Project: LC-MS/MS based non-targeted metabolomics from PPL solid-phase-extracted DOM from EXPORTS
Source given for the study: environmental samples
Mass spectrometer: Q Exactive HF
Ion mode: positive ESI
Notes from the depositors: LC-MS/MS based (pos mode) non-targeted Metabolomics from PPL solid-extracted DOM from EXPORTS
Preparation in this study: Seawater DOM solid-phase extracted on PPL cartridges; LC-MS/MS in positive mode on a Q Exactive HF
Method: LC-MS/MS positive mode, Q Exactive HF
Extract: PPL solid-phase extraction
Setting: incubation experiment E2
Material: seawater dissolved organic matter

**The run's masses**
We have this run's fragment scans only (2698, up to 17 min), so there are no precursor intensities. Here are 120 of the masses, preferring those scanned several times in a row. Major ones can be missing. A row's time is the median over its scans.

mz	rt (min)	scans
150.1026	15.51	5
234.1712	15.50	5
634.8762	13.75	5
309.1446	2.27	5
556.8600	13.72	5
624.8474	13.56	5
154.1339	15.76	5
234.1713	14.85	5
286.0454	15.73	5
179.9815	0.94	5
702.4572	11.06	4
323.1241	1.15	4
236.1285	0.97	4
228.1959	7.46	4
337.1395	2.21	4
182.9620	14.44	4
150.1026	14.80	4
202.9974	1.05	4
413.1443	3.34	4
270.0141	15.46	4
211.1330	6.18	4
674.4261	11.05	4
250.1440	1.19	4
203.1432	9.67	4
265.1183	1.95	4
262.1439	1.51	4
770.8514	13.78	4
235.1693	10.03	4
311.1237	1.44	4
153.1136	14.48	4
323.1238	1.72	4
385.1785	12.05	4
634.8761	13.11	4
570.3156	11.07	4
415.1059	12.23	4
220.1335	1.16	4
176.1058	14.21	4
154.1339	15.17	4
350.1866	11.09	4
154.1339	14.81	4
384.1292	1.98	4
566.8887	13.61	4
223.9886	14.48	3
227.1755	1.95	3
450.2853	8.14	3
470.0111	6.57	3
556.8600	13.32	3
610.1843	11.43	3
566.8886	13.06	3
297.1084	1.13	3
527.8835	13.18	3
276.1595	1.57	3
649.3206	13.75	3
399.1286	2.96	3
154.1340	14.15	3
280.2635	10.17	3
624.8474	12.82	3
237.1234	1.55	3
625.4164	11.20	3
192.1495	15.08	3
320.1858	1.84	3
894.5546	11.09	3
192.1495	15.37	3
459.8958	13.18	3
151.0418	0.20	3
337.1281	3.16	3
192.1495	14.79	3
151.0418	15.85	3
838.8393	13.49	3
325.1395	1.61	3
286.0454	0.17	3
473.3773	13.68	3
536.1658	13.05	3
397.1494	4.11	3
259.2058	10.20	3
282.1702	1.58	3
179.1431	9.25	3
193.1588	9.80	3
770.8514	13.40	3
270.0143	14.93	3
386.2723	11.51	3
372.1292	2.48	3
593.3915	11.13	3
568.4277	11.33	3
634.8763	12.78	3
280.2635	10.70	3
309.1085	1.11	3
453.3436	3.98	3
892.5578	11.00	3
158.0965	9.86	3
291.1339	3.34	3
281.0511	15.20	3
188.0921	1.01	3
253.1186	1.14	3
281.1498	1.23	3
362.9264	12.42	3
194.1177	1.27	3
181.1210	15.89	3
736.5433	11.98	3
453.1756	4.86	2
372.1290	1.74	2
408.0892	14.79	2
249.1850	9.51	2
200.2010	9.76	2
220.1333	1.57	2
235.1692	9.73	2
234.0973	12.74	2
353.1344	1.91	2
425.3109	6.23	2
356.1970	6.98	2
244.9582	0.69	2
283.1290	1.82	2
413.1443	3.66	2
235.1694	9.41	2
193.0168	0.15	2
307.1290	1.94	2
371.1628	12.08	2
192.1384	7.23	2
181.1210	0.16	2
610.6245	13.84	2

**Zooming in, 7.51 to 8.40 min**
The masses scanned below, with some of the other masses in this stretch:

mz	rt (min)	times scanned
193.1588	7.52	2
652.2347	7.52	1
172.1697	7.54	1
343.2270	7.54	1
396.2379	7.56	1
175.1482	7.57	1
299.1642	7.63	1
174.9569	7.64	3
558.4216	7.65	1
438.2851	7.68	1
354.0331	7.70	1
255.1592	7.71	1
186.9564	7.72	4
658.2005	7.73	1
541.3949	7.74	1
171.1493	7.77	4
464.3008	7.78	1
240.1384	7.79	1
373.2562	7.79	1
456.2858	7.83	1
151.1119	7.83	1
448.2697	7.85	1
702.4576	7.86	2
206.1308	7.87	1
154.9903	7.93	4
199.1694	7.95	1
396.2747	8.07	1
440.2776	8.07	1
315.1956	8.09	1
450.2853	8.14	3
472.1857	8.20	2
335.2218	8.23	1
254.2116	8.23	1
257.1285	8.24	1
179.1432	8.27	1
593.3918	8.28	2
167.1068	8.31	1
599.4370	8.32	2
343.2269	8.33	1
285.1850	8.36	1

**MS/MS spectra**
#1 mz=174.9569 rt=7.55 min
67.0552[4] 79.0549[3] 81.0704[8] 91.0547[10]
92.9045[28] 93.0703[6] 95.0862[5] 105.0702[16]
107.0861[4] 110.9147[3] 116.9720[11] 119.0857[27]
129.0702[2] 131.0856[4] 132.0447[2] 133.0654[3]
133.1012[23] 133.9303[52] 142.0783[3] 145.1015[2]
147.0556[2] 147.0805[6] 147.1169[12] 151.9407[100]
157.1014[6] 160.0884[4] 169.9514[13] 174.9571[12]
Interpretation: Reads as inorganic or metal-containing ion. Confidence 0.80.

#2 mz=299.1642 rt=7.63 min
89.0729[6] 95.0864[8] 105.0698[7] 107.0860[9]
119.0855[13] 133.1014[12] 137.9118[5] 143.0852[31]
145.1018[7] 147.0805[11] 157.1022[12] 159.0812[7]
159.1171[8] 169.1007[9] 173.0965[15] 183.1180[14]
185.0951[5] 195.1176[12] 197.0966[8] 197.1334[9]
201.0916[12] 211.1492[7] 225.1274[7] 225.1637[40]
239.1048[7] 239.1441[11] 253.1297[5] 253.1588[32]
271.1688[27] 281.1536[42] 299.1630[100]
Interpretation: Neutral losses: H2O to 281.1536, CH2O2 to 253.1588, C2H4O2 to 239.1441, C2H2O3 to 225.1637. Small ions: 159.1171 C12H15+, 147.0805 C10H11O+, 145.1018 C11H13+, 133.1014 C10H13+, 119.0855 C9H11+, 107.0860 C8H11+, 105.0698 C8H9+.

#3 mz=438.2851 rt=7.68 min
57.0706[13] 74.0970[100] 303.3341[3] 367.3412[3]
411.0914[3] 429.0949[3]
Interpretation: Ion formula probably C24H40NO6+. A better scan would help confirm this. Confidence 0.78.
Peak formulas, by exact mass:
- 57.0706 C4H9+
- 74.0970 C4H12N+

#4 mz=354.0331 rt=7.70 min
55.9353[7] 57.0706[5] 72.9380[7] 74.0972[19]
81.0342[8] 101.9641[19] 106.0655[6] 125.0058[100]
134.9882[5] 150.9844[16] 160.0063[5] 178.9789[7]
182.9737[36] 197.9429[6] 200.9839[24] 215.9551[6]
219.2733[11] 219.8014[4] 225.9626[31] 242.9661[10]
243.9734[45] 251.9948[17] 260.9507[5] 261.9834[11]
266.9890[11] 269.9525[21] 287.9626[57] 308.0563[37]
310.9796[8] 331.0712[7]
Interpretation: Reads as inorganic or metal-containing ion. Confidence 0.80.

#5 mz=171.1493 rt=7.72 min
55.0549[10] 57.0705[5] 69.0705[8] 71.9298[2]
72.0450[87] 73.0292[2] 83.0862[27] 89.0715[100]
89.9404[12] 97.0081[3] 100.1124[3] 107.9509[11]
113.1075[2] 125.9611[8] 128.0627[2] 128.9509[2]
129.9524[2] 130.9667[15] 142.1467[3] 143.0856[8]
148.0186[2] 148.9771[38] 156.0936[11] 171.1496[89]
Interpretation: Ion C9H19N2O+, likely [M+H]+ of C9H18N2O; structure open. Confidence 0.88.
Peak formulas, by exact mass:
- 55.0549 C4H7+
- 57.0705 C4H9+
- 69.0705 C5H9+
- 72.0450 C3H6NO+
- 83.0862 C6H11+
- 89.0715 C3H9N2O+
- 171.1496 precursor
Chance of each structure for C9H18N2O [M+H]+:
- 3-Cyclohexyl-1,1-dimethylurea, CN(C)C(=O)NC1CCCCC1, p=49%
- none of these, p=51%

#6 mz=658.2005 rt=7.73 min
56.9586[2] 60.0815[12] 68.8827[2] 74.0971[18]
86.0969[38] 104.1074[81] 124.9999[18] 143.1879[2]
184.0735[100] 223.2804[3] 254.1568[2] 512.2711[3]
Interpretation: Small ions: 104.1074 C5H14NO+, 86.0969 C5H12N+, 74.0971 C4H12N+. Possible markers: 104.1074 (choline). Tentative formulas, best first: C23H43NNaO15P2+ 0.19.

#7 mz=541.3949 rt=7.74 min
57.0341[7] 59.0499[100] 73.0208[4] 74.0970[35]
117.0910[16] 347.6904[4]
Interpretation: Likely PPG (9), CC(O)COC(C)COC(C)COC(C)COC(C)COC(C)COC(C)COC(C)COC(C)CO (C27H56O10, [M+H]+). Confidence 0.72. Class: Organooxygen compounds.
Peak formulas, by exact mass:
- 57.0341 C3H5O+
- 59.0499 C3H7O+
- 117.0910 C6H13O2+
Chance of each structure for C27H56O10 [M+H]+:
- PPG (9), CC(O)COC(C)COC(C)COC(C)COC(C)COC(C)COC(C)COC(C)COC(C)CO, p=72%
- none of these, p=28%

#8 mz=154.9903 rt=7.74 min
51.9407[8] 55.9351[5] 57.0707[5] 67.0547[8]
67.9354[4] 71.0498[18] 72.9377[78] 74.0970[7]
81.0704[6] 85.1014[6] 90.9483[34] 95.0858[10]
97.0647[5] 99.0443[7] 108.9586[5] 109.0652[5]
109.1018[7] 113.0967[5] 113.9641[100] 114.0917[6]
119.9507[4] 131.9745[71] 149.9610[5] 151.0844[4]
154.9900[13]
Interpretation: Reads as inorganic or metal-containing ion. Confidence 0.80.

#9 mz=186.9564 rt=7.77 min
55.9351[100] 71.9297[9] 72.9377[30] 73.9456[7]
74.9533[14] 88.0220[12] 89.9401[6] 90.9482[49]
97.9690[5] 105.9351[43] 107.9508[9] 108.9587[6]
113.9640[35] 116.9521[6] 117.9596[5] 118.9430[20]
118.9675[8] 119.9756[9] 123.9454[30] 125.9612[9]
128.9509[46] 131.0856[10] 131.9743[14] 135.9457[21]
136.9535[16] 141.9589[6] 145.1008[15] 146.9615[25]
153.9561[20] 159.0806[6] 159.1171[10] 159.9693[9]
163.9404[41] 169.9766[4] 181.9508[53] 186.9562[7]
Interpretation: Reads as inorganic or metal-containing ion. Confidence 0.80.

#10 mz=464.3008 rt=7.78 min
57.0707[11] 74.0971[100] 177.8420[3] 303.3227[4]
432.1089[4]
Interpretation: Ion formula probably C26H42NO6+. A better scan would help confirm this. Confidence 0.72.
Peak formulas, by exact mass:
- 57.0707 C4H9+

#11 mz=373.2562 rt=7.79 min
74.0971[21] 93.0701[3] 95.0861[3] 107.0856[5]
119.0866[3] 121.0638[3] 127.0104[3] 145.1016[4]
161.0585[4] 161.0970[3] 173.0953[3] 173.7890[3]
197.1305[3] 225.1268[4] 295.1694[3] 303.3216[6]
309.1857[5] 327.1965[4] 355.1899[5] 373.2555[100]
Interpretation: Ion formula probably C18H38NaO6+. Another ion of the same compound would help confirm this.

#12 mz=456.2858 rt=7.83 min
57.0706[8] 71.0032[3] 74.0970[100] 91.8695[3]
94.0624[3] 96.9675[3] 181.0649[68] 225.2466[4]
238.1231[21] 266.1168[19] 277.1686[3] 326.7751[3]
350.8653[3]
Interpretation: Tentative formulas, best first: C26H38N3O4+ 0.55. Top candidate: [M+H]+ of C26H37N3O4. Assuming C26H38N3O4+: peaks explained: 238.1231 C16H16NO+, 181.0649 C13H9O+, 74.0970 C4H12N+, 57.0706 C4H9+.

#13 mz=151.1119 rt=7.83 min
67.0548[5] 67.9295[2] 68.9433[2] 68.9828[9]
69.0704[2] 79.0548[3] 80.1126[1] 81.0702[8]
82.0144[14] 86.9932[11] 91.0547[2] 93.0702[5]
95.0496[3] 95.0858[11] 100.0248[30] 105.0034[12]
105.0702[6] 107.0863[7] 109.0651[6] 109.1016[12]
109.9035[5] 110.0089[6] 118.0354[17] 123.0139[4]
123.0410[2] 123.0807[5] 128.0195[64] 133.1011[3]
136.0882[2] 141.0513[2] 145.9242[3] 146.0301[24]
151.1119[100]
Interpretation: The ion is C10H15O+. Much of the strong signal is not assigned to this ion.

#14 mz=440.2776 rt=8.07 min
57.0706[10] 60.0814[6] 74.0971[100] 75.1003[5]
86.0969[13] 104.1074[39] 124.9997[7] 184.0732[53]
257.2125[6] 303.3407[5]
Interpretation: lysophosphatidylcholine; LPC 12:0; C20H42NO7P; [M+H]+.
Peak formulas, by exact mass:
- 57.0706 C4H9+
- 60.0814 C3H10N+
- 74.0971 C4H12N+
- 86.0969 C5H12N+
- 104.1074 C5H14NO+
- 124.9997 C2H6O4P+
- 184.0732 C5H15NO4P+
- 257.2125 C15H29O3+

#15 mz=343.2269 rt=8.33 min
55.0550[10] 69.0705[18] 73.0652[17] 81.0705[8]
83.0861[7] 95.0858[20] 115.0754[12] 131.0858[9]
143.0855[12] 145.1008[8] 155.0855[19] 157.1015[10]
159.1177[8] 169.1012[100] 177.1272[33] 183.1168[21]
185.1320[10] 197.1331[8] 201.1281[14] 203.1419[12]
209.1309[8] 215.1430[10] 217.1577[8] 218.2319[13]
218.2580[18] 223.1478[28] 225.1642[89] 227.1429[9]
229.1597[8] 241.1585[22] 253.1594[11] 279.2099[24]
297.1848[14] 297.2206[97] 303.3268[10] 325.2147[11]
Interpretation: The ion is C22H31O3+. Confidence 1.00.
Peak formulas, by exact mass:
- 55.0550 C4H7+
- 69.0705 C5H9+
- 73.0652 C4H9O+
- 81.0705 C6H9+
- 83.0861 C6H11+
- 95.0858 C7H11+
- 115.0754 C6H11O2+
- 131.0858 C10H11+
- 143.0855 C11H11+
- 145.1008 C11H13+
- 155.0855 C12H11+
- 157.1015 C12H13+
- 159.1177 C12H15+
- 169.1012 C13H13+
- 177.1272 C12H17O+
- 183.1168 C14H15+
- 197.1331 C15H17+
- 201.1281 C14H17O+
- 215.1430 C15H19O+
- 225.1642 C17H21+
- 227.1429 C16H19O+
- 229.1597 C16H21O+
- 253.1594 C18H21O+

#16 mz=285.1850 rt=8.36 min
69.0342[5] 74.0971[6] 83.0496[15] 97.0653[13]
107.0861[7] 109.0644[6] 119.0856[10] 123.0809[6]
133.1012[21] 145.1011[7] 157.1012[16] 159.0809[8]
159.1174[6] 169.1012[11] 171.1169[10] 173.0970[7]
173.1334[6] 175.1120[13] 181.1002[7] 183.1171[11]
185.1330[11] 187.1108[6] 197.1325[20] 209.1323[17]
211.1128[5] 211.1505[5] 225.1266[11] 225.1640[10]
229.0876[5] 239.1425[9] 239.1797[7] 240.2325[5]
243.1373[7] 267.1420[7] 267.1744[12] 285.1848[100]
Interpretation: The ion is C19H25O2+. Confidence 1.00.
Peak formulas, by exact mass:
- 69.0342 C4H5O+
- 83.0496 C5H7O+
- 97.0653 C6H9O+
- 107.0861 C8H11+
- 109.0644 C7H9O+
- 119.0856 C9H11+
- 123.0809 C8H11O+
- 133.1012 C10H13+
- 145.1011 C11H13+
- 157.1012 C12H13+
- 159.0809 C11H11O+
- 159.1174 C12H15+
- 169.1012 C13H13+
- 171.1169 C13H15+
- 173.0970 C12H13O+
- 173.1334 C13H17+
- 175.1120 C12H15O+
- 183.1171 C14H15+
- 185.1330 C14H17+
- 197.1325 C15H17+
- 209.1323 C16H17+
- 211.1128 C15H15O+
- 225.1640 C17H21+
- 239.1797 C18H23+
- 267.1744 C19H23O+
- 285.1848 precursor
Chance of each structure:
- Androsta-4,6-diene-3,17-dione, CC12CCC3C(C=CC4=CC(=O)CCC43C)C1CCC2=O as [M+H]+, p=25%
- 6beta-hydroxyandrost-4-ene-3,17-dione, CC12CCC3C(CC(O)C4=CC(=O)CCC43C)C1CCC2=O as [M+H-H2O]+, p=4%
- CC12CCC3C4(C)CCC(=O)C=C4CCC3(O)C1CCC2=O as [M+H-H2O]+, p=3%
- none of these, p=68%

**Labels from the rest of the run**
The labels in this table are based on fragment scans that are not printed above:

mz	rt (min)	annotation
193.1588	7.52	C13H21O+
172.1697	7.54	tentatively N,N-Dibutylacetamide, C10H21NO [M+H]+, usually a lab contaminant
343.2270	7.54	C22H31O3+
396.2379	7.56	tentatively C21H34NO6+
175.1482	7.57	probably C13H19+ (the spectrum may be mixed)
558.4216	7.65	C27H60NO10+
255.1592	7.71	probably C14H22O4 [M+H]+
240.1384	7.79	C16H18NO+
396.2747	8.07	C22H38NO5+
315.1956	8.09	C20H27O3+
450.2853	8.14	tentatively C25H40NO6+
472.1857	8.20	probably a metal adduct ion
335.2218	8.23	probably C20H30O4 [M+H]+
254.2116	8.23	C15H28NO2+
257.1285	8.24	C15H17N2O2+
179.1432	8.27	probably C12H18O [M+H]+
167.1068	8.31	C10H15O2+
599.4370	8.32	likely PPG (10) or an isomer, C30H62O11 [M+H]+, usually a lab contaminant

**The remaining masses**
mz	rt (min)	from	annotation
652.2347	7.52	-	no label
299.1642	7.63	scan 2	no label
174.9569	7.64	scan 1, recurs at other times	probably an inorganic or metal-containing ion (perhaps background, or a peak's tail)
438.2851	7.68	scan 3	tentatively C24H40NO6+
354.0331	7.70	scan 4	probably an inorganic or metal-containing ion
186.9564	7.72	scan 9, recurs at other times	probably an inorganic or metal-containing ion (perhaps background, or a peak's tail)
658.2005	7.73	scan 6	no label
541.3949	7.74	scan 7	likely PPG (9), C27H56O10 [M+H]+, usually a lab contaminant
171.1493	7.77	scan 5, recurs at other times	probably C9H18N2O [M+H]+ (perhaps background, or a peak's tail)
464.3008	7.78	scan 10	tentatively C26H42NO6+
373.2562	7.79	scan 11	tentatively C18H38NaO6+
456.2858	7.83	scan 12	no label
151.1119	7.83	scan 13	probably C10H15O+ (the spectrum may be mixed)
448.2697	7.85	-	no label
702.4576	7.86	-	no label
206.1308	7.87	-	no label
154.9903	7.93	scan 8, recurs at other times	probably an inorganic or metal-containing ion (perhaps background, or a peak's tail)
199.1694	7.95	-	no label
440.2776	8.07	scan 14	LPC 12:0, C20H42NO7P [M+H]+
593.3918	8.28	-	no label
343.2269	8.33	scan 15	C22H31O3+
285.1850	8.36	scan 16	C19H25O2+